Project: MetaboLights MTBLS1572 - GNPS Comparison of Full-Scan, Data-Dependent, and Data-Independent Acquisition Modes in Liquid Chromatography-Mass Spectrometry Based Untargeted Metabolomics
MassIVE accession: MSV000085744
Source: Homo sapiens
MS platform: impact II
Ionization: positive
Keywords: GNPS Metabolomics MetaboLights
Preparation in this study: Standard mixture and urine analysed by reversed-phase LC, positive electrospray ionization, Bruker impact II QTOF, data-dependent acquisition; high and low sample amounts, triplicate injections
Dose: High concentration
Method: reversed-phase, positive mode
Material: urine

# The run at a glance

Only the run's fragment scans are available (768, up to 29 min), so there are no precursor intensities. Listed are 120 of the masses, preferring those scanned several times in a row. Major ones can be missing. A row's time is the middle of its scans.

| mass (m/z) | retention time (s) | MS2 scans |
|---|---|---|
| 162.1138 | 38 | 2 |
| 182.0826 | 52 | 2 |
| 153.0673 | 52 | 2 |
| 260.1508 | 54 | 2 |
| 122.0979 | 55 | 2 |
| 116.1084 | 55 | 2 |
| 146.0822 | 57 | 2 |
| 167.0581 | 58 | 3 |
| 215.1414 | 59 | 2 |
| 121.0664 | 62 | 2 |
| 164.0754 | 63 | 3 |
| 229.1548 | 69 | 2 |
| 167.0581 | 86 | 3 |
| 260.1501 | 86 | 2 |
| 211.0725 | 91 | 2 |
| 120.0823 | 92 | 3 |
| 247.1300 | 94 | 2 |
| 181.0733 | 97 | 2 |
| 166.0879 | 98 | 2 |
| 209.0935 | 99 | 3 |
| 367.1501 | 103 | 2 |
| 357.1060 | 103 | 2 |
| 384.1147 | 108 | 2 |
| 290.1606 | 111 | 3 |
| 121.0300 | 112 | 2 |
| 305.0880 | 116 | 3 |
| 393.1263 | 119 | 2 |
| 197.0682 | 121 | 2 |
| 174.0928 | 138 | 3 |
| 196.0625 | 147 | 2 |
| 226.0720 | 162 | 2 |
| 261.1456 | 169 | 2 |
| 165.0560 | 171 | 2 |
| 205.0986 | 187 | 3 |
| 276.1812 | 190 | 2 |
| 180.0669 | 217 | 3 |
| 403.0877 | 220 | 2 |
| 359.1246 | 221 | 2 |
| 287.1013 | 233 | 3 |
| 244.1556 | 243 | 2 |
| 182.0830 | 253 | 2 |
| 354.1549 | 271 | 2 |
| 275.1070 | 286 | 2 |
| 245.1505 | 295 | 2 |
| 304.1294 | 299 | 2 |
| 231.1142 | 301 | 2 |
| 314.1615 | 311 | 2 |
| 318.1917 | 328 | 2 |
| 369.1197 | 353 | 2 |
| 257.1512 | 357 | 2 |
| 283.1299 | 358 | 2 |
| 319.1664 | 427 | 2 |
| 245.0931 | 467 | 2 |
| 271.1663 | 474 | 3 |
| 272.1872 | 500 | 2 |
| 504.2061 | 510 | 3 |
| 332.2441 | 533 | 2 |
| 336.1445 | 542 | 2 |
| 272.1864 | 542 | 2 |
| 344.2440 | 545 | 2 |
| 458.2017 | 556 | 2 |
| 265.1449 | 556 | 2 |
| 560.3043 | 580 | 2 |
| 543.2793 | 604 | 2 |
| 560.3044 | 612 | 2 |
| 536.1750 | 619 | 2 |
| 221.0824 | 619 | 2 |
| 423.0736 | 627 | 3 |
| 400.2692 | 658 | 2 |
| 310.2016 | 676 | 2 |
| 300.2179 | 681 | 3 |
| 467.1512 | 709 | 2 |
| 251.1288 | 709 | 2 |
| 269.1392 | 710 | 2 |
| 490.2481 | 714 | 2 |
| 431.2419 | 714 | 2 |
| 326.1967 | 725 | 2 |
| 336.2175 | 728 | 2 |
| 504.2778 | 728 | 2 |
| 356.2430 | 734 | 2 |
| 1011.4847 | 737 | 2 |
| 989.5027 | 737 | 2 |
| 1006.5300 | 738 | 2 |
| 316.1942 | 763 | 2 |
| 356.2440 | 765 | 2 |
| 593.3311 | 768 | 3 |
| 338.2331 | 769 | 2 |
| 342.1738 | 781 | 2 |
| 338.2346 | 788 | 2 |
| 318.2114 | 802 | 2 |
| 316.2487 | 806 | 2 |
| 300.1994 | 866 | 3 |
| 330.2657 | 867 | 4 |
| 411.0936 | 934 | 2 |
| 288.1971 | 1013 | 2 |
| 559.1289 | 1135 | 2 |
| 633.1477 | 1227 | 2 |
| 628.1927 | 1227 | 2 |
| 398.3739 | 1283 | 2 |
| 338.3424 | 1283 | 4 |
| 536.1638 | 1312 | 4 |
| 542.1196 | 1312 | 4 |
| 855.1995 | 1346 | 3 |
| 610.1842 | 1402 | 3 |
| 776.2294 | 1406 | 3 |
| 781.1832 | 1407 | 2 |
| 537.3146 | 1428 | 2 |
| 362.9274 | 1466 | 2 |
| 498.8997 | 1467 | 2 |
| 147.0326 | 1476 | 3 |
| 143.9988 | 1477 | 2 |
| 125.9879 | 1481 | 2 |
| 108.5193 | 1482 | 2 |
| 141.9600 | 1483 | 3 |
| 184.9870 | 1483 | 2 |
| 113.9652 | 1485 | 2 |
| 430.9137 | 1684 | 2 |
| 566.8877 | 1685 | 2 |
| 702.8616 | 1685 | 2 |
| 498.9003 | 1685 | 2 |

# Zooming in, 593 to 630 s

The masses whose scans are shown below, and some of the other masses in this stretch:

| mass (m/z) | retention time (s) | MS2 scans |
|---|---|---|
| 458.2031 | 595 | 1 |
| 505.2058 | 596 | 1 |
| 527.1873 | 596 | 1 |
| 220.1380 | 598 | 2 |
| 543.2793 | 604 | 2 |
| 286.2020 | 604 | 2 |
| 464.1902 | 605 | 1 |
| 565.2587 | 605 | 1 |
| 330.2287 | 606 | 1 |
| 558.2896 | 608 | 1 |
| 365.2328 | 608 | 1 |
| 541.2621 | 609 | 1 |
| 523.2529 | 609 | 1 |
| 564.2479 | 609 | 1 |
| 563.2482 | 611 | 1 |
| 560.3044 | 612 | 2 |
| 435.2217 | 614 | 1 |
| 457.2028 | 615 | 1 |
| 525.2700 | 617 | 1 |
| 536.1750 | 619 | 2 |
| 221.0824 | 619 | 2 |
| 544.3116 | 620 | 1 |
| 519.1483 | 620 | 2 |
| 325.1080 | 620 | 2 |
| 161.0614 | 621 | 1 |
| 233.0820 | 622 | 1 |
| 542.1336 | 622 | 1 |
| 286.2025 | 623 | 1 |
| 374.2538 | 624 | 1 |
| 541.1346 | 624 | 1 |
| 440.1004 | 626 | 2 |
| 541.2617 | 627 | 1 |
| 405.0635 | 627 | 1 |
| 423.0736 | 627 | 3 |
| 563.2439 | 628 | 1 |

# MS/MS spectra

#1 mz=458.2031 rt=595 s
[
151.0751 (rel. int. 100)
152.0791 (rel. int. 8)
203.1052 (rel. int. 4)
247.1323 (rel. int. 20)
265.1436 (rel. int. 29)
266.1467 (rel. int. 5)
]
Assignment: Ion C21H32NO10+, likely [M+NH4]+ of C21H28O10; structure open. Class: Organooxygen compounds.
Possible structures for C21H28O10 [M+NH4]+ (probability):
- gamma-CEHC glucuronide, Cc1c(OC2OC(C(=O)O)C(O)C(O)C2O)cc2c(c1C)OC(C)(CCC(=O)O)CC2 (0.27)
- other (0.73)
Annotated peaks:
- 151.0751: C9H11O2+
- 247.1323: C15H19O3+
- 265.1436: C15H21O4+ loss of C6H11NO6

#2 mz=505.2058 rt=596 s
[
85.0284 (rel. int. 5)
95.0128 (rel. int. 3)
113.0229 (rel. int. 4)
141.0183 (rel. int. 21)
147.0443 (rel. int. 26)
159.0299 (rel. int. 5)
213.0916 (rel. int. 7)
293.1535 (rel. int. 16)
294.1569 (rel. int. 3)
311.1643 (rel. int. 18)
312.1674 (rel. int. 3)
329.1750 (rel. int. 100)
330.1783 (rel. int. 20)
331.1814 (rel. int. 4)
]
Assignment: Ion C26H33O10+, likely [M+H]+ of C26H32O10; structure open.
Annotated peaks:
- 85.0284: C4H5O2+
- 113.0229: C5H5O3+
- 141.0183: C6H5O4+
- 147.0443: C9H7O2+
- 159.0299: C6H7O5+
- 213.0916: C14H13O2+
- 293.1535: C20H21O2+
- 311.1643: C20H23O3+ loss of C6H10O7
- 329.1750: C20H25O4+ loss of C6H8O6

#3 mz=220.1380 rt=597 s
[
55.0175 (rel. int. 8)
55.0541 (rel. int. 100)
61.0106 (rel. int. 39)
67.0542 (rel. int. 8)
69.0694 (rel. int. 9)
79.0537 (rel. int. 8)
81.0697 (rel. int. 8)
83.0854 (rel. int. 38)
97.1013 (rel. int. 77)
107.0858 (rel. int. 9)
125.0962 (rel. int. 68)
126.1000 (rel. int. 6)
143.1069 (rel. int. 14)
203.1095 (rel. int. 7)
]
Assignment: Composition C10H22NO2S+; not identified further.
Annotated peaks:
- 55.0175: C3H3O+
- 55.0541: C4H7+ loss of C6H15NO2S
- 61.0106: C2H5S+ loss of C8H17NO2
- 67.0542: C5H7+
- 69.0694: C5H9+ loss of C5H13NO2S
- 79.0537: C6H7+
- 81.0697: C6H9+
- 83.0854: C6H11+ loss of C4H11NO2S
- 97.1013: C7H13+ loss of C3H9NO2S
- 107.0858: C8H11+
- 125.0962: C8H13O+
- 143.1069: C8H15O2+ loss of C2H7NS
- 203.1095: C10H19O2S+ loss of NH3

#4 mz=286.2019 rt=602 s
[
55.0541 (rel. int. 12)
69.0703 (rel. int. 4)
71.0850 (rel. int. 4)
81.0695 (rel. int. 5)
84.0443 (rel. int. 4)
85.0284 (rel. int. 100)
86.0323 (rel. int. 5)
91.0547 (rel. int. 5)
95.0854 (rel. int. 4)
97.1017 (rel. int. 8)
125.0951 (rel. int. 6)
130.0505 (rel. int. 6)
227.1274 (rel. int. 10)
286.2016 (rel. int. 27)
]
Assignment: Composition C15H28NO4+; not identified further. Class: Fatty Acyls.
Annotated peaks:
- 55.0541: C4H7+
- 69.0703: C5H9+
- 71.0850: C5H11+
- 81.0695: C6H9+
- 84.0443: C4H6NO+
- 85.0284: C4H5O2+
- 91.0547: C7H7+
- 95.0854: C7H11+ loss of C8H17NO4
- 97.1017: C7H13+ loss of C8H15NO4
- 125.0951: C8H13O+ loss of C7H15NO3
- 130.0505: C5H8NO3+ loss of C10H20O
- 227.1274: C12H19O4+ loss of C3H9N
- 286.2016: C15H28NO4+ precursor

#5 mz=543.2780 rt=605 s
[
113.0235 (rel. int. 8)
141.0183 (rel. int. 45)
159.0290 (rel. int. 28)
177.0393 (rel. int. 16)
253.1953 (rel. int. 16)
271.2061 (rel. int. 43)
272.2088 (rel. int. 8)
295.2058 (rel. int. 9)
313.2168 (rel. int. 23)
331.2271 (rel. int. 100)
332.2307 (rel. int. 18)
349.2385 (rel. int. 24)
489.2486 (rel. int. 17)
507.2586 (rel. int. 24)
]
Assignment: Ion C27H43O11+, likely [M+H]+ of C27H42O11; structure open. Class: Steroids and steroid derivatives.
Possible structures for C27H42O11 [M+H]+ (probability):
- CC12CCC(OC3OC(C(=O)O)C(O)C(O)C3O)CC1CCC1C2C(=O)CC2(C)C1CCC2(O)C(O)CO (0.16)
- Cortolone-3-glucuronide, CC12CC(OC3OC(C(=O)O)C(O)C(O)C3O)CCC1CCC1C2C(=O)CC2(C)C1CCC2(O)C(O)CO (0.07)
- CC12CCC(O)CC1CCC1C2C(O)CC2(C)C1CCC2(O)C(=O)COC1OC(C(=O)O)C(O)C(O)C1O (0.04)
- other (0.73)
Annotated peaks:
- 113.0235: C5H5O3+
- 141.0183: C6H5O4+
- 159.0290: C6H7O5+
- 177.0393: C6H9O6+
- 253.1953: C19H25+
- 271.2061: C19H27O+
- 295.2058: C21H27O+
- 313.2168: C21H29O2+
- 331.2271: C21H31O3+
- 349.2385: C21H33O4+ loss of C6H10O7
- 489.2486: C27H37O8+ loss of 3 H2O
- 507.2586: C27H39O9+ loss of 2 H2O

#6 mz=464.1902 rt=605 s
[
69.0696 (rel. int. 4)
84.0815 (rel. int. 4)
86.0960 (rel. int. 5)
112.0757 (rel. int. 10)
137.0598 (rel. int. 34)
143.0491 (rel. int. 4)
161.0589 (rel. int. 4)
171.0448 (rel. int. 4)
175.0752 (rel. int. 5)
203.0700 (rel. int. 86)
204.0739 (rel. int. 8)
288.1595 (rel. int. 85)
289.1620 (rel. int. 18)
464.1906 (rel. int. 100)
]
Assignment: Ion C23H30NO9+, likely [M+H]+ of C23H29NO9; structure open. Class: Organooxygen compounds.
Possible structures for C23H29NO9 [M+H]+ (probability):
- COc1cc(C=CC=CC(=O)N2CCCCC2)ccc1OC1OC(C(=O)O)C(O)C(O)C1O (in silico) (0.21)
- COc1ccc(C=CC=CC(=O)N2CCCCC2)cc1OC1OC(C(=O)O)C(O)C(O)C1O (in silico) (0.03)
- other (0.76)
Annotated peaks:
- 69.0696: C5H9+
- 84.0815: C5H10N+
- 86.0960: C5H12N+
- 112.0757: C6H10NO+
- 137.0598: C8H9O2+
- 143.0491: C10H7O+
- 161.0589: C10H9O2+
- 171.0448: C11H7O2+
- 175.0752: C11H11O2+
- 203.0700: C12H11O3+
- 288.1595: C17H22NO3+ loss of C6H8O6
- 464.1906: C23H30NO9+ precursor

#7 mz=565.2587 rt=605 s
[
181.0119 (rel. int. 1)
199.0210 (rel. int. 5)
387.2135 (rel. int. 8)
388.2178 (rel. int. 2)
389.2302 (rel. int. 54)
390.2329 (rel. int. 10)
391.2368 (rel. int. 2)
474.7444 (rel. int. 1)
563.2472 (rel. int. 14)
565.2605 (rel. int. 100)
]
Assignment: Comes out with scan 5, and together they fit one molecule, C27H42O11, as [M+H]+ there and [M+Na]+ here. So this ion is probably C27H42NaO11+.
Possible structures for C27H42O11 [M+Na]+ (probability):
- Cortolone-3-glucuronide, CC12CC(OC3OC(C(=O)O)C(O)C(O)C3O)CCC1CCC1C2C(=O)CC2(C)C1CCC2(O)C(O)CO (0.46)
- CC12CCC(O)CC1CCC1C2C(O)CC2(C)C1CCC2(O)C(=O)COC1OC(C(=O)O)C(O)C(O)C1O (0.06)
- CC12CCC(OC3OC(C(=O)O)C(O)C(O)C3O)CC1CCC1C2C(O)CC2(C)C1CCC2(O)C(=O)CO (0.04)
- other (0.44)
Annotated peaks:
- 199.0210: C6H8NaO6+
- 389.2302: C21H34NaO5+ loss of C6H8O6
- 565.2605: C27H42NaO11+ precursor

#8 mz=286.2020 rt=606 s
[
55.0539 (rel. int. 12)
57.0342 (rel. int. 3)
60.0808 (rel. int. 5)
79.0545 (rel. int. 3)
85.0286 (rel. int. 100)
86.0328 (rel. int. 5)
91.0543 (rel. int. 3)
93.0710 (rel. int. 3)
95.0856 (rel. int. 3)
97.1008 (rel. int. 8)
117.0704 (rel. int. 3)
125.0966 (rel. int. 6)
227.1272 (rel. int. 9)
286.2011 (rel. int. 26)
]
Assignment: CAR 8:1, C15H27NO4, [M+H]+; acylcarnitine by its class-specific fragments. The chain is known only by its carbons and double bonds.
Annotated peaks:
- 55.0539: C4H7+
- 60.0808: C3H10N+
- 85.0286: C4H5O2+
- 97.1008: C7H13+ loss of C8H15NO4
- 125.0966: C8H13O+ loss of C7H15NO3
- 227.1272: C12H19O4+ loss of C3H9N
- 286.2011: C15H28NO4+ precursor

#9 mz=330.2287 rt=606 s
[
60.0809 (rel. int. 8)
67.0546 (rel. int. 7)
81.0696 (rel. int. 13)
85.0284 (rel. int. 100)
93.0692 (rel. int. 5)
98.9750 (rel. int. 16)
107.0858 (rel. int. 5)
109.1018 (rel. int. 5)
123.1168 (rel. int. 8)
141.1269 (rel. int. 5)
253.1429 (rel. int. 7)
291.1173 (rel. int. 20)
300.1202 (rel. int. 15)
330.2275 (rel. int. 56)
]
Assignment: CAR 10:1;O, C17H31NO5, [M+H]+; acylcarnitine by its class-specific fragments. Only the carbons, unsaturation and extra oxygens of the chain are known.
Annotated peaks:
- 60.0809: C3H10N+
- 67.0546: C5H7+
- 81.0696: C6H9+
- 85.0284: C4H5O2+
- 93.0692: C7H9+
- 107.0858: C8H11+
- 109.1018: C8H13+
- 123.1168: C9H15+
- 141.1269: C9H17O+ loss of C8H15NO4
- 253.1429: C14H21O4+
- 330.2275: C17H32NO5+ precursor

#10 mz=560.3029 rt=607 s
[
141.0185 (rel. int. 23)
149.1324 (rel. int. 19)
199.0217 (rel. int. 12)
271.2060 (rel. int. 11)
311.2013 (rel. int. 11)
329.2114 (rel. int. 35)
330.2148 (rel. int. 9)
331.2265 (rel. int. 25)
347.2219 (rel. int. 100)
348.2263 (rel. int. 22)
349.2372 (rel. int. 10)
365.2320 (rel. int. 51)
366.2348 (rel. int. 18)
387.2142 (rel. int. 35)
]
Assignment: Ion formula probably C27H44NO11+. What was isolated is the M+2 isotope of that ion.

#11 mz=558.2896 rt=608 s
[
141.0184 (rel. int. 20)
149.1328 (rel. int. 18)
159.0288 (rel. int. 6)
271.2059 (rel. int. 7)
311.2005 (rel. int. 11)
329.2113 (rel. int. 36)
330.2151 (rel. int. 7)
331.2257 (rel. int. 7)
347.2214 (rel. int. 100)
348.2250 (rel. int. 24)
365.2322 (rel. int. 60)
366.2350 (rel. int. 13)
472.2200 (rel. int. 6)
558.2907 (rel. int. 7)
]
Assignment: Ion C27H44NO11+, likely [M+NH4]+ of C27H40O11; structure open. Class: Steroids and steroid derivatives.
Possible structures for C27H40O11 [M+NH4]+ (probability):
- CC12CCC(OC3OC(C(=O)O)C(O)C(O)C3O)CC1CCC1C2C(=O)CC2(C)C1CCC2(O)C(=O)CO (0.43)
- CC12CCC(O)CC1CCC1C2C(=O)CC2(C)C1CCC2(O)C(=O)COC1OC(C(=O)O)C(O)C(O)C1O (0.17)
- Tetrahydroaldosterone-3-glucuronide, CC12CCC(OC3OC(C(=O)O)C(O)C(O)C3O)CC1CCC1C2C2CC3(C(O)O2)C(C(=O)CO)CCC13 (0.08)
- other (0.32)
Annotated peaks:
- 141.0184: C6H5O4+
- 149.1328: C11H17+
- 159.0288: C6H7O5+
- 271.2059: C19H27O+
- 329.2113: C21H29O3+
- 331.2257: C21H31O3+
- 347.2214: C21H31O4+
- 365.2322: C21H33O5+ loss of C6H11NO6
- 472.2200: C22H34NO10+ loss of C5H10O
- 558.2907: C27H44NO11+ precursor

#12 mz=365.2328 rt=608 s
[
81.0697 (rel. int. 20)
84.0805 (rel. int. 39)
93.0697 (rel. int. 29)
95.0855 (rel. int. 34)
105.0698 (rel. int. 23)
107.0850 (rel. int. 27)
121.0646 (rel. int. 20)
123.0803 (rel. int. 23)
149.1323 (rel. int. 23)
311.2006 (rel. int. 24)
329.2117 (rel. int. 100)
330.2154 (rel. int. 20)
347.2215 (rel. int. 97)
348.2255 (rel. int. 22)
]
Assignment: Precursor loses H2O to 347.2215, 2 H2O to 329.2117, 3 H2O to 311.2006. Fragments with one fitting formula: 105.0698 C8H9+, 95.0855 C7H11+, 93.0697 C7H9+, 84.0805 C5H10N+, 81.0697 C6H9+. Commonly read as 84.0805 (lysine or pipecolate immonium), though other structures fit. Formula: undetermined. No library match.

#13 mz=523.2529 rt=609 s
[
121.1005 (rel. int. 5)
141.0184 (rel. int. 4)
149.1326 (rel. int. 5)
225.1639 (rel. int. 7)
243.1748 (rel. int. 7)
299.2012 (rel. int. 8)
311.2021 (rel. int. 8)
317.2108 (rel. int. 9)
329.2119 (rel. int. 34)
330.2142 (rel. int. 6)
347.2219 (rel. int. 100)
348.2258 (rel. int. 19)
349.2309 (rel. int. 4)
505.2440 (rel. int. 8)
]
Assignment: Appears at about the same time as scan 11, and the two masses fit one molecule, C27H40O11, as [M+NH4]+ there and [M+H-H2O]+ here. So this ion is probably C27H39O10+.
Annotated peaks:
- 121.1005: C9H13+
- 141.0184: C6H5O4+
- 149.1326: C11H17+
- 225.1639: C17H21+
- 243.1748: C17H23O+
- 299.2012: C20H27O2+
- 311.2021: C21H27O2+
- 317.2108: C20H29O3+
- 329.2119: C21H29O3+ loss of C6H10O7
- 347.2219: C21H31O4+ loss of C6H8O6
- 505.2440: C27H37O9+ loss of H2O

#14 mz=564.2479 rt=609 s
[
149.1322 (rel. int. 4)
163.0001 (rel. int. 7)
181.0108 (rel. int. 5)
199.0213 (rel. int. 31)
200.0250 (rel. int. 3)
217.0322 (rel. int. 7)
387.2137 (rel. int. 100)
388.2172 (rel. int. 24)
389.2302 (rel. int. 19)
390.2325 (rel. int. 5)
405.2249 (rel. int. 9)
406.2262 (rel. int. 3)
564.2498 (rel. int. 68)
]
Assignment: Ion formula probably C27H40NaO11+. What was isolated is the M+1 isotope of that ion.

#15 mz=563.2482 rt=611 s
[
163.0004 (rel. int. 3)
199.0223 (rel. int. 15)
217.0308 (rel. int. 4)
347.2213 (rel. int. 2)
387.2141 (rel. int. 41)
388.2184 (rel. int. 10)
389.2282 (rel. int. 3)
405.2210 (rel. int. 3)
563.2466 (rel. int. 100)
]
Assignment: Elutes with scan 11, and the two masses fit one molecule, C27H40O11, as [M+NH4]+ there and [M+Na]+ here. So this ion is probably C27H40NaO11+.
Possible structures for C27H40O11 [M+Na]+ (probability):
- Tetrahydroaldosterone-3-glucuronide, CC12CCC(OC3OC(C(=O)O)C(O)C(O)C3O)CC1CCC1C2C2CC3(C(O)O2)C(C(=O)CO)CCC13 (0.16)
- CC12CCC(O)CC1CCC1C2C(=O)CC2(C)C1CCC2(O)C(=O)COC1OC(C(=O)O)C(O)C(O)C1O (0.12)
- other (0.72)
Annotated peaks:
- 163.0004: C6H4NaO4+
- 217.0308: C6H10NaO7+
- 387.2141: C21H32NaO5+ loss of C6H8O6
- 389.2282: C21H34NaO5+ loss of C6H6O6
- 563.2466: C27H40NaO11+ precursor

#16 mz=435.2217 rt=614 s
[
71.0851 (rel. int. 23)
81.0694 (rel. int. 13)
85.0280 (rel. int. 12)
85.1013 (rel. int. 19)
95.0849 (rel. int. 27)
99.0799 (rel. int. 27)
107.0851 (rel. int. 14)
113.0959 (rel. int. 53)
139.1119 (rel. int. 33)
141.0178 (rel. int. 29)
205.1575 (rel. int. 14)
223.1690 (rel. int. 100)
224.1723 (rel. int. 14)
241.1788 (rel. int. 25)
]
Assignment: Ion C20H35O10+, likely [M+H]+ of C20H34O10; structure open. Class: Fatty Acyls.
Annotated peaks:
- 71.0851: C5H11+
- 81.0694: C6H9+
- 85.0280: C4H5O2+
- 85.1013: C6H13+
- 95.0849: C7H11+
- 99.0799: C6H11O+
- 107.0851: C8H11+
- 113.0959: C7H13O+
- 139.1119: C9H15O+
- 141.0178: C6H5O4+
- 205.1575: C14H21O+
- 223.1690: C14H23O2+
- 241.1788: C14H25O3+ loss of C6H10O7

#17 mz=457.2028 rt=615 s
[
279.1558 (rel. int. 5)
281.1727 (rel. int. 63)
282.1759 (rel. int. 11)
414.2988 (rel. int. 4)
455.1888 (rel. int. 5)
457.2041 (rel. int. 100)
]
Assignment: Comes out with scan 16, and together they fit one molecule, C20H34O10, as [M+H]+ there and [M+Na]+ here. So this ion is probably C20H34NaO10+.
Annotated peaks:
- 279.1558: C14H24NaO4+ loss of C6H10O6
- 281.1727: C14H26NaO4+ loss of C6H8O6
- 457.2041: C20H34NaO10+ precursor

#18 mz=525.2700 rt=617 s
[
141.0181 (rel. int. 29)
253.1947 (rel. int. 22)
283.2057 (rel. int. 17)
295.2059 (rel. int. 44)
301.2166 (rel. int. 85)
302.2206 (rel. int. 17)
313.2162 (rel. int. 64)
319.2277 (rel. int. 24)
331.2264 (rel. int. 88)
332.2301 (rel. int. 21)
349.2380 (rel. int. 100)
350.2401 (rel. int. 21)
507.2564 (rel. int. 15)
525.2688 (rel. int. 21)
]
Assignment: Ion C27H41O10+, likely [M+H]+ of C27H40O10; structure open. Class: Steroids and steroid derivatives.
Possible structures for C27H40O10 [M+H]+ (probability):
- CC12CC(=O)C3C(CCC4CC(O)CCC43C)C1CCC2C(=O)COC1OC(C(=O)O)C(O)C(O)C1O (0.08)
- CC12CC(=O)C3C(CCC4CC(OC5OC(C(=O)O)C(O)C(O)C5O)CCC43C)C1CCC2C(=O)CO (0.07)
- CC12CCC(=O)CC1CCC1C2CCC2(C)C1CCC2(O)C(=O)COC1OC(C(=O)O)C(O)C(O)C1O (in silico) (0.03)
- other (0.82)
Annotated peaks:
- 141.0181: C6H5O4+
- 253.1947: C19H25+
- 283.2057: C20H27O+
- 295.2059: C21H27O+
- 301.2166: C20H29O2+
- 313.2162: C21H29O2+
- 319.2277: C20H31O3+
- 331.2264: C21H31O3+ loss of C6H10O7
- 349.2380: C21H33O4+ loss of C6H8O6
- 507.2564: C27H39O9+ loss of H2O
- 525.2688: C27H41O10+ precursor

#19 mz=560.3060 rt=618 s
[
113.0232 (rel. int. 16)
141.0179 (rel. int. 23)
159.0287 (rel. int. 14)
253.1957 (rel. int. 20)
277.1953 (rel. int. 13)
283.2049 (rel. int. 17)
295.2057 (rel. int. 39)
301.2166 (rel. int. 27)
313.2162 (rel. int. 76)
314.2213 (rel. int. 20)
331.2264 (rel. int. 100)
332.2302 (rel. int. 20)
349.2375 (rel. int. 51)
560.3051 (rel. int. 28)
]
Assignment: Ion C27H46NO11+, likely [M+NH4]+ of C27H42O11; structure open. Class: Steroids and steroid derivatives.
Possible structures for C27H42O11 [M+NH4]+ (probability):
- Cortolone-3-glucuronide, CC12CC(OC3OC(C(=O)O)C(O)C(O)C3O)CCC1CCC1C2C(=O)CC2(C)C1CCC2(O)C(O)CO (0.12)
- CC12CCC(OC3OC(C(=O)O)C(O)C(O)C3O)CC1CCC1C2C(=O)CC2(C)C1CCC2(O)C(O)CO (0.09)
- CC12CCC(O)CC1CCC1C2C(O)CC2(C)C1CCC2(O)C(=O)COC1OC(C(=O)O)C(O)C(O)C1O (0.08)
- other (0.71)
Annotated peaks:
- 113.0232: C5H5O3+
- 141.0179: C6H5O4+
- 159.0287: C6H7O5+
- 253.1957: C19H25+
- 277.1953: C21H25+
- 283.2049: C20H27O+
- 295.2057: C21H27O+
- 301.2166: C20H29O2+
- 331.2264: C21H31O3+
- 349.2375: C21H33O4+
- 560.3051: C27H46NO11+ precursor

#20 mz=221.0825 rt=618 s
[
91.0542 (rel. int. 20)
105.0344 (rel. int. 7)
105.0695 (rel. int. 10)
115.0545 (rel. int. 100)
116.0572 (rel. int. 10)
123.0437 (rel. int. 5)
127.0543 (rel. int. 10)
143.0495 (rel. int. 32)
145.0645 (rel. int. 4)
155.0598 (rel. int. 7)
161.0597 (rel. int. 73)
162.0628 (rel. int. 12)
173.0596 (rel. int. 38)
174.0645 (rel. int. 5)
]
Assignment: Composition C12H13O4+; not identified further.
Annotated peaks:
- 91.0542: C7H7+ loss of C5H6O4
- 105.0344: C7H5O+ loss of C5H8O3
- 105.0695: C8H9+ loss of C4H4O4
- 115.0545: C9H7+ loss of C3H6O4
- 123.0437: C7H7O2+ loss of C5H6O2
- 127.0543: C10H7+ loss of C2H6O4
- 143.0495: C10H7O+ loss of C2H6O3
- 145.0645: C10H9O+ loss of C2H4O3
- 161.0597: C10H9O2+ loss of C2H4O2
- 173.0596: C11H9O2+ loss of CH4O2

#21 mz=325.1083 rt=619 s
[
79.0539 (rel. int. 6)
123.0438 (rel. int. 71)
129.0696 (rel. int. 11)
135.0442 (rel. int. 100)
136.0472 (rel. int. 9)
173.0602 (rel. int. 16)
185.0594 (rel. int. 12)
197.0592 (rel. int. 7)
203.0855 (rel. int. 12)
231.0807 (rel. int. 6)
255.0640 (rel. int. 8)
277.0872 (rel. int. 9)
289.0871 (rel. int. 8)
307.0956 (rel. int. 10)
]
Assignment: Composition C19H17O5+; not identified further.
Annotated peaks:
- 79.0539: C6H7+
- 123.0438: C7H7O2+
- 129.0696: C10H9+ loss of C9H8O5
- 135.0442: C8H7O2+ loss of C11H10O3
- 173.0602: C11H9O2+ loss of C8H8O3
- 185.0594: C12H9O2+ loss of C7H8O3
- 197.0592: C13H9O2+ loss of C6H8O3
- 203.0855: C16H11+ loss of C3H6O5
- 231.0807: C17H11O+ loss of C2H6O4
- 255.0640: C15H11O4+ loss of C4H6O
- 277.0872: C18H13O3+ loss of CH4O2
- 289.0871: C19H13O3+ loss of 2 H2O
- 307.0956: C19H15O4+ loss of H2O

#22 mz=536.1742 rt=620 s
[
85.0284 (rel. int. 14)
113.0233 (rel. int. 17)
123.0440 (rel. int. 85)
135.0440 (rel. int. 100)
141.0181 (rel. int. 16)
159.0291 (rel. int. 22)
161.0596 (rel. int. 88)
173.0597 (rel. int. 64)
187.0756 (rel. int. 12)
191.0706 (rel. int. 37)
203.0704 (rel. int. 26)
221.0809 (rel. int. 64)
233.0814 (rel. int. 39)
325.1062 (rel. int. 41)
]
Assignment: [M+NH4]+ of C25H26O12; a weak lead is O=C(O)C1OC(Oc2ccc(C3OCC4C(c5ccc6c(c5)OCO6)OCC34)cc2O)C(O)C(O)C1O or something close to it. Class: Lignan glycosides.
Possible structures for C25H26O12 [M+NH4]+ (probability):
- O=C(O)C1OC(Oc2ccc(C3OCC4C(c5ccc6c(c5)OCO6)OCC34)cc2O)C(O)C(O)C1O (0.39)
- O=C(O)C1OC(Oc2cc(C3OCC4C(c5ccc6c(c5)OCO6)OCC34)ccc2O)C(O)C(O)C1O (0.24)
- other (0.37)
Annotated peaks:
- 85.0284: C4H5O2+
- 113.0233: C5H5O3+
- 123.0440: C7H7O2+
- 135.0440: C8H7O2+
- 141.0181: C6H5O4+
- 159.0291: C6H7O5+
- 161.0596: C10H9O2+
- 173.0597: C11H9O2+
- 187.0756: C12H11O2+
- 191.0706: C11H11O3+
- 203.0704: C12H11O3+
- 221.0809: C12H13O4+
- 233.0814: C13H13O4+
- 325.1062: C19H17O5+

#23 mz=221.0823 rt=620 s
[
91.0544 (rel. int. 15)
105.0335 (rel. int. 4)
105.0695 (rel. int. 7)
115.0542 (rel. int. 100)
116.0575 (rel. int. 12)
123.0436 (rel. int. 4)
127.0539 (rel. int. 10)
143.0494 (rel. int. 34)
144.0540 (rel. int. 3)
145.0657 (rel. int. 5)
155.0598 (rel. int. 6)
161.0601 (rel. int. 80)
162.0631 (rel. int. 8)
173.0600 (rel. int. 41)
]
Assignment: Composition C12H13O4+; not identified further.
Annotated peaks:
- 91.0544: C7H7+ loss of C5H6O4
- 105.0695: C8H9+ loss of C4H4O4
- 115.0542: C9H7+ loss of C3H6O4
- 127.0539: C10H7+ loss of C2H6O4
- 143.0494: C10H7O+ loss of C2H6O3
- 145.0657: C10H9O+ loss of C2H4O3
- 161.0601: C10H9O2+ loss of C2H4O2
- 173.0600: C11H9O2+ loss of CH4O2

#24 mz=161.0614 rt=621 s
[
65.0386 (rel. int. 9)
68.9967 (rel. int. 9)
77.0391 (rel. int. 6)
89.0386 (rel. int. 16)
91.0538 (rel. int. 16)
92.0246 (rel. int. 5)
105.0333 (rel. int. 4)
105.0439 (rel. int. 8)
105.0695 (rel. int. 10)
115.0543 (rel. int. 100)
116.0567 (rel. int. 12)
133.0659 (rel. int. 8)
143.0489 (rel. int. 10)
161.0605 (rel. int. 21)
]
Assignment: Composition C10H9O2+; not identified further.
Annotated peaks:
- 65.0386: C5H5+ loss of C5H4O2
- 68.9967: C3HO2+ loss of C7H8
- 77.0391: C6H5+ loss of C4H4O2
- 89.0386: C7H5+ loss of C3H4O2
- 91.0538: C7H7+ loss of C3H2O2
- 105.0333: C7H5O+ loss of C3H4O
- 105.0695: C8H9+ loss of C2O2
- 115.0543: C9H7+ loss of CH2O2
- 133.0659: C9H9O+ loss of CO
- 143.0489: C10H7O+ loss of H2O
- 161.0605: C10H9O2+ precursor

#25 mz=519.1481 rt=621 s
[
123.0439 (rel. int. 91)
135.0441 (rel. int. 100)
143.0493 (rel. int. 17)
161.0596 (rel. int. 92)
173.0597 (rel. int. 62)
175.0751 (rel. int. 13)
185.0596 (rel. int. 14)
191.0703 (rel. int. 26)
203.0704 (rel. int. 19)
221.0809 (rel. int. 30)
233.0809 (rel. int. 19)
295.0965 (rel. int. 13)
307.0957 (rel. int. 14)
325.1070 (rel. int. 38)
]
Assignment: Elutes with scan 22, and the two masses fit one molecule, C25H26O12, as [M+NH4]+ there and [M+H]+ here. [M+H]+ of C25H26O12; a weak lead is O=C(O)C1OC(Oc2ccc(C3OCC4C(c5ccc6c(c5)OCO6)OCC34)cc2O)C(O)C(O)C1O or something close to it. Class: Lignan glycosides.
Possible structures for C25H26O12 [M+H]+ (probability):
- O=C(O)C1OC(Oc2ccc(C3OCC4C(c5ccc6c(c5)OCO6)OCC34)cc2O)C(O)C(O)C1O (0.36)
- O=C(O)C1OC(Oc2cc(C3OCC4C(c5ccc6c(c5)OCO6)OCC34)ccc2O)C(O)C(O)C1O (0.08)
- other (0.56)
Annotated peaks:
- 123.0439: C7H7O2+
- 135.0441: C8H7O2+
- 143.0493: C10H7O+
- 161.0596: C10H9O2+
- 173.0597: C11H9O2+
- 175.0751: C11H11O2+
- 185.0596: C12H9O2+
- 191.0703: C11H11O3+
- 203.0704: C12H11O3+
- 221.0809: C12H13O4+
- 233.0809: C13H13O4+
- 295.0965: C18H15O4+
- 307.0957: C19H15O4+
- 325.1070: C19H17O5+ loss of C6H10O7

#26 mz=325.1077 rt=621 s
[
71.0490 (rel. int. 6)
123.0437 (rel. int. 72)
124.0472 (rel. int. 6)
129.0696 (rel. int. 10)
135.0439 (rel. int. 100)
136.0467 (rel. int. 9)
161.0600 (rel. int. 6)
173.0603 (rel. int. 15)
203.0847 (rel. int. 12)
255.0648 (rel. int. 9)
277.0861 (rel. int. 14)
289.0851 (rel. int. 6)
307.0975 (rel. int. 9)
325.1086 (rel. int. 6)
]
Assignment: Composition C19H17O5+; not identified further.
Annotated peaks:
- 71.0490: C4H7O+
- 123.0437: C7H7O2+
- 129.0696: C10H9+ loss of C9H8O5
- 135.0439: C8H7O2+ loss of C11H10O3
- 161.0600: C10H9O2+ loss of C9H8O3
- 173.0603: C11H9O2+ loss of C8H8O3
- 203.0847: C16H11+ loss of C3H6O5
- 255.0648: C15H11O4+ loss of C4H6O
- 277.0861: C18H13O3+ loss of CH4O2
- 289.0851: C19H13O3+ loss of 2 H2O
- 307.0975: C19H15O4+ loss of H2O
- 325.1086: C19H17O5+ precursor

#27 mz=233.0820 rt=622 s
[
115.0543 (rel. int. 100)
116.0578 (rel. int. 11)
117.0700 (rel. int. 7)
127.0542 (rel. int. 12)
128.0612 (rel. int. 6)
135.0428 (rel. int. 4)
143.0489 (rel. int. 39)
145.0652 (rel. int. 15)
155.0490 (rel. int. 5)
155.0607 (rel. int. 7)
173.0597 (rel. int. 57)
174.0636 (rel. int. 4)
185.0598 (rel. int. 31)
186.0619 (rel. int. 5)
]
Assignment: Composition C13H13O4+; not identified further.
Annotated peaks:
- 115.0543: C9H7+ loss of C4H6O4
- 117.0700: C9H9+ loss of C4H4O4
- 127.0542: C10H7+ loss of C3H6O4
- 135.0428: C8H7O2+ loss of C5H6O2
- 143.0489: C10H7O+ loss of C3H6O3
- 145.0652: C10H9O+ loss of C3H4O3
- 155.0490: C11H7O+ loss of C2H6O3
- 173.0597: C11H9O2+ loss of C2H4O2
- 185.0598: C12H9O2+ loss of CH4O2

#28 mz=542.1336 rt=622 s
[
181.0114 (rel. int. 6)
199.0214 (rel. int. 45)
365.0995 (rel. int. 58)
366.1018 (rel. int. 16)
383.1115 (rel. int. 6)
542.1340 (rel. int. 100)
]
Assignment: Candidate ion formulas, none certain: C24H25NNaO12+, score 0.08. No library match.

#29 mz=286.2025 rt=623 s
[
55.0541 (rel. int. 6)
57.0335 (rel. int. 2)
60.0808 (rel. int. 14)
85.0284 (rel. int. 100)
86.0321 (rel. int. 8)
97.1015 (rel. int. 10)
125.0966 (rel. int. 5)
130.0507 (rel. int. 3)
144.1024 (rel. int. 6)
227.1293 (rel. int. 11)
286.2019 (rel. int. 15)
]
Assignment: Composition C15H28NO4+; not identified further. Class: Fatty Acyls.
Annotated peaks:
- 55.0541: C4H7+
- 60.0808: C3H10N+
- 85.0284: C4H5O2+
- 97.1015: C7H13+ loss of C8H15NO4
- 125.0966: C8H13O+ loss of C7H15NO3
- 144.1024: C7H14NO2+ loss of C8H14O2
- 227.1293: C12H19O4+ loss of C3H9N
- 286.2019: C15H28NO4+ precursor

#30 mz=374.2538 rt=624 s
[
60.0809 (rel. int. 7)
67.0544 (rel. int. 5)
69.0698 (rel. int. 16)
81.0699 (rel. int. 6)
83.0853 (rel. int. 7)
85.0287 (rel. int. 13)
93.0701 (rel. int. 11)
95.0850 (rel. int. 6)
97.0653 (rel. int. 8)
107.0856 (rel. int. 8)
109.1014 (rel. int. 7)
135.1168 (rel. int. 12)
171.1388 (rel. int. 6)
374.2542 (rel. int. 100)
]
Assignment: Lipid: CAR 12:1;O2 (C19H35NO6, [M+H]+).
Annotated peaks:
- 60.0809: C3H10N+
- 67.0544: C5H7+
- 69.0698: C5H9+
- 81.0699: C6H9+
- 83.0853: C6H11+
- 85.0287: C4H5O2+
- 93.0701: C7H9+
- 95.0850: C7H11+
- 97.0653: C6H9O+
- 107.0856: C8H11+
- 109.1014: C8H13+
- 135.1168: C10H15+
- 171.1388: C10H19O2+
- 374.2542: C19H36NO6+ precursor

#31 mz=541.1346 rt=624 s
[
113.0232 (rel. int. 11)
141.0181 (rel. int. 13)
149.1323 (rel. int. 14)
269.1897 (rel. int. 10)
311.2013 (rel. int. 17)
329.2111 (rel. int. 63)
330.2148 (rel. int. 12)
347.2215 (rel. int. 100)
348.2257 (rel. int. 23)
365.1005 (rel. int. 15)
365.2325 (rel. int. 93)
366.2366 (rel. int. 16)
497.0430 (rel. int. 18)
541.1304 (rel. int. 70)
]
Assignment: Composition C25H26NaO12+; not identified further. This scan alone may not settle the call. Some main peaks are unassigned, so the spectrum may be mixed.

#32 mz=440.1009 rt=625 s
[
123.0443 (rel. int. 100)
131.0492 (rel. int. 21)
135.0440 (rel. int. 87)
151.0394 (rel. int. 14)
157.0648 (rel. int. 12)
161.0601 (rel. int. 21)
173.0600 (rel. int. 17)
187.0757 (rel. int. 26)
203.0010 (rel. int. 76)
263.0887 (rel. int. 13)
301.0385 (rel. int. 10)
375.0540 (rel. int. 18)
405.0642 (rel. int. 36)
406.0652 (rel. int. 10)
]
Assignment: Ion C19H22NO9S+, likely [M+NH4]+ of C19H18O9S; structure open. Class: Furanoid lignans.
Possible structures for C19H18O9S [M+NH4]+ (probability):
- O=S(=O)(O)Oc1ccc(C2OCC3C(c4ccc5c(c4)OCO5)OCC23)cc1O (in silico) (0.06)
- O=S(=O)(O)Oc1cc(C2OCC3C(c4ccc5c(c4)OCO5)OCC23)ccc1O (in silico) (0.05)
- other (0.89)
Annotated peaks:
- 123.0443: C7H7O2+
- 131.0492: C9H7O+
- 135.0440: C8H7O2+
- 151.0394: C8H7O3+
- 157.0648: C11H9O+
- 161.0601: C10H9O2+
- 173.0600: C11H9O2+
- 187.0757: C12H11O2+
- 203.0010: C7H7O5S+
- 263.0887: C18H15S+
- 301.0385: C12H13O7S+ loss of C7H9NO2
- 375.0540: C18H15O7S+
- 405.0642: C19H17O8S+ loss of H2O + NH3

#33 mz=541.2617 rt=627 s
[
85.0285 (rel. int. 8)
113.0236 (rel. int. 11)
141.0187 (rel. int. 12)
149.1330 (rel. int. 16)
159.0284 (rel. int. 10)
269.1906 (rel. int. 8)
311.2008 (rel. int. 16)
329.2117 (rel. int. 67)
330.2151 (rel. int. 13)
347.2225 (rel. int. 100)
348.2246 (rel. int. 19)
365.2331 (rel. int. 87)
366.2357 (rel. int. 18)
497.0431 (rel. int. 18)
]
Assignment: Ion C27H41O11+, likely [M+H]+ of C27H40O11; structure open. Class: Steroids and steroid derivatives.
Possible structures for C27H40O11 [M+H]+ (probability):
- CC12CCC(OC3OC(C(=O)O)C(O)C(O)C3O)CC1CCC1C2C(=O)CC2(C)C1CCC2(O)C(=O)CO (0.39)
- CC12CCC(O)CC1CCC1C2C(=O)CC2(C)C1CCC2(O)C(=O)COC1OC(C(=O)O)C(O)C(O)C1O (0.25)
- other (0.36)
Annotated peaks:
- 85.0285: C4H5O2+
- 113.0236: C5H5O3+
- 141.0187: C6H5O4+
- 149.1330: C11H17+
- 159.0284: C6H7O5+
- 269.1906: C19H25O+
- 311.2008: C21H27O2+
- 329.2117: C21H29O3+
- 347.2225: C21H31O4+ loss of C6H10O7
- 365.2331: C21H33O5+ loss of C6H8O6

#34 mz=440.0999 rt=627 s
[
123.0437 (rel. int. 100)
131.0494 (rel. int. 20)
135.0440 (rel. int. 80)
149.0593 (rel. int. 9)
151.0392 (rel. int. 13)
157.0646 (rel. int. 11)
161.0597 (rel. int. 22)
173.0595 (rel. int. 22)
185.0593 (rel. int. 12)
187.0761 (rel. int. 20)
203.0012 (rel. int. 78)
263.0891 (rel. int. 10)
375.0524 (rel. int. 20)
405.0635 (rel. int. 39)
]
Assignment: Ion C19H22NO9S+, likely [M+NH4]+ of C19H18O9S; structure open. Class: Furanoid lignans.
Possible structures for C19H18O9S [M+NH4]+ (probability):
- O=S(=O)(O)Oc1ccc(C2OCC3C(c4ccc5c(c4)OCO5)OCC23)cc1O (in silico) (0.06)
- O=S(=O)(O)Oc1cc(C2OCC3C(c4ccc5c(c4)OCO5)OCC23)ccc1O (in silico) (0.05)
- other (0.89)
Annotated peaks:
- 123.0437: C7H7O2+
- 131.0494: C9H7O+
- 135.0440: C8H7O2+
- 149.0593: C9H9O2+
- 151.0392: C8H7O3+
- 157.0646: C11H9O+
- 161.0597: C10H9O2+
- 173.0595: C11H9O2+
- 185.0593: C12H9O2+
- 187.0761: C12H11O2+
- 203.0012: C7H7O5S+
- 375.0524: C18H15O7S+
- 405.0635: C19H17O8S+ loss of H2O + NH3

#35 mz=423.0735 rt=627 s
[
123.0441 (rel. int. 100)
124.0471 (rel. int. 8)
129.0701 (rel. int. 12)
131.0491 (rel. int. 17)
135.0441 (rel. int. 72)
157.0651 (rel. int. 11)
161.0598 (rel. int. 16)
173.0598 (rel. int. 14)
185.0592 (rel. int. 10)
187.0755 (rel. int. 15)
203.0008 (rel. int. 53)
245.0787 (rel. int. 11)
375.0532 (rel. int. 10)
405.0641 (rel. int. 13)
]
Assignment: Appears at about the same time as scan 32, and together they fit one molecule, C19H18O9S, as [M+NH4]+ there and [M+H]+ here. That would make the ion C19H19O9S+.
Annotated peaks:
- 123.0441: C7H7O2+
- 129.0701: C10H9+
- 131.0491: C9H7O+
- 135.0441: C8H7O2+
- 157.0651: C11H9O+
- 161.0598: C10H9O2+
- 173.0598: C11H9O2+
- 185.0592: C12H9O2+
- 187.0755: C12H11O2+
- 203.0008: C7H7O5S+
- 245.0787: C14H13O4+ loss of C5H6O5S
- 375.0532: C18H15O7S+ loss of CH4O2
- 405.0641: C19H17O8S+ loss of H2O

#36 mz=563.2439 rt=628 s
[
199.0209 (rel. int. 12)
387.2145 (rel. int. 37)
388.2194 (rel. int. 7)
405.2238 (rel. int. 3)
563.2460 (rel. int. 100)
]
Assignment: Comes out with scan 33, and together they fit one molecule, C27H40O11, as [M+H]+ there and [M+Na]+ here. The ion is then C27H40NaO11+.
Possible structures for C27H40O11 [M+Na]+ (probability):
- Tetrahydroaldosterone-3-glucuronide, CC12CCC(OC3OC(C(=O)O)C(O)C(O)C3O)CC1CCC1C2C2CC3(C(O)O2)C(C(=O)CO)CCC13 (0.17)
- CC12CCC(O)CC1CCC1C2C(=O)CC2(C)C1CCC2(O)C(=O)COC1OC(C(=O)O)C(O)C(O)C1O (0.12)
- other (0.71)
Annotated peaks:
- 199.0209: C6H8NaO6+
- 387.2145: C21H32NaO5+ loss of C6H8O6
- 563.2460: C27H40NaO11+ precursor

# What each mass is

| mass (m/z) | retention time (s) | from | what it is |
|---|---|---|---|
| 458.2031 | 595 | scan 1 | probably C21H28O10 [M+NH4]+ |
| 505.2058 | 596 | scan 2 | probably C26H32O10 [M+H]+ |
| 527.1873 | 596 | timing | probably [M+Na]+ of the molecule that gives 505.2058 (C26H32O10) |
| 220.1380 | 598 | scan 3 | C10H22NO2S+ |
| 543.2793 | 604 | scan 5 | probably C27H42O11 [M+H]+ |
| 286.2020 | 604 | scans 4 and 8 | CAR 8:1, C15H27NO4 [M+H]+ |
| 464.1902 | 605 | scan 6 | probably C23H29NO9 [M+H]+ |
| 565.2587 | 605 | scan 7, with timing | probably [M+Na]+ of the molecule that gives 543.2793 (C27H42O11) |
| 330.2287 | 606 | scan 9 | CAR 10:1;O, C17H31NO5 [M+H]+ |
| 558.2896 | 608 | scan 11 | probably C27H40O11 [M+NH4]+ |
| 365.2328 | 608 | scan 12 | no label |
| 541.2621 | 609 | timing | probably [M+H]+ of the molecule that gives 558.2896 (C27H40O11) |
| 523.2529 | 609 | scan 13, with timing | probably [M+H-H2O]+ of the molecule that gives 558.2896 (C27H40O11) |
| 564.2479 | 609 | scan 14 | perhaps an isotope peak of C27H40NaO11+ |
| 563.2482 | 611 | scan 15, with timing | probably [M+Na]+ of the molecule that gives 558.2896 (C27H40O11) |
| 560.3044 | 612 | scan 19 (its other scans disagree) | probably C27H42O11 [M+NH4]+ |
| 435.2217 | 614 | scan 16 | probably C20H34O10 [M+H]+ |
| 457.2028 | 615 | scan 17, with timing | probably [M+Na]+ of the molecule that gives 435.2217 (C20H34O10) |
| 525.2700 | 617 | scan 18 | probably C27H40O10 [M+H]+ |
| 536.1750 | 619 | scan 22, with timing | probably [M+NH4]+ of the molecule that gives 519.1483 (C25H26O12) |
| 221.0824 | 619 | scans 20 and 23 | C12H13O4+ |
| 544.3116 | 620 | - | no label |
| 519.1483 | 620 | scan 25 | tentatively O=C(O)C1OC(Oc2ccc(C3OCC4C(c5ccc6c(c5)OCO6)OCC34)cc2O)C(O)C(O)C1O or an isomer, C25H26O12 [M+H]+ |
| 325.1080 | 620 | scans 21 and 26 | C19H17O5+ |
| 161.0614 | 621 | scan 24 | C10H9O2+ |
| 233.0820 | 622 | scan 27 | C13H13O4+ |
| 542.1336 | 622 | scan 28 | no label |
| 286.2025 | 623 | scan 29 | C15H28NO4+ |
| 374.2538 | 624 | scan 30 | CAR 12:1;O2, C19H35NO6 [M+H]+ |
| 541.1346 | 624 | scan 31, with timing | probably [M+Na]+ of the molecule that gives 519.1483 (C25H26O12) |
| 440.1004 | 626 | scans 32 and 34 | probably C19H18O9S [M+NH4]+ |
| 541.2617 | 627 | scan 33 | probably C27H40O11 [M+H]+ |
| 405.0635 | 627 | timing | probably [M+H-H2O]+ of the molecule that gives 440.1004 (C19H18O9S) |
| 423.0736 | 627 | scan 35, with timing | probably [M+H]+ of the molecule that gives 440.1004 (C19H18O9S) |
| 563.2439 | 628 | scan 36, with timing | probably [M+Na]+ of the molecule that gives 541.2617 (C27H40O11) |

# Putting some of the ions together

- At 596 s, 2 masses probably come from one molecule, C26H32O10: 505.2058 [M+H]+ and 527.1873 [M+Na]+.
- At 604 s, 2 masses probably come from one molecule, C27H42O11: 543.2793 [M+H]+ and 565.2587 [M+Na]+.
- At 608 s, 4 masses probably come from one molecule, C27H40O11: 558.2896 [M+NH4]+, 541.2621 [M+H]+, 563.2482 [M+Na]+ and 523.2529 [M+H-H2O]+.
- At 614 s, 2 masses probably come from one molecule, C20H34O10: 435.2217 [M+H]+ and 457.2028 [M+Na]+.
- At 620 s, 3 masses probably come from one molecule, tentatively O=C(O)C1OC(Oc2ccc(C3OCC4C(c5ccc6c(c5)OCO6)OCC34)cc2O)C(O)C(O)C1O or an isomer (C25H26O12): 519.1483 [M+H]+, 541.1346 [M+Na]+ and 536.1750 [M+NH4]+.
- At 626 s, 3 masses probably come from one molecule, C19H18O9S: 440.1004 [M+NH4]+, 423.0736 [M+H]+ and 405.0635 [M+H-H2O]+.
- At 627 s, 2 masses probably come from one molecule, C27H40O11: 541.2617 [M+H]+ and 563.2439 [M+Na]+.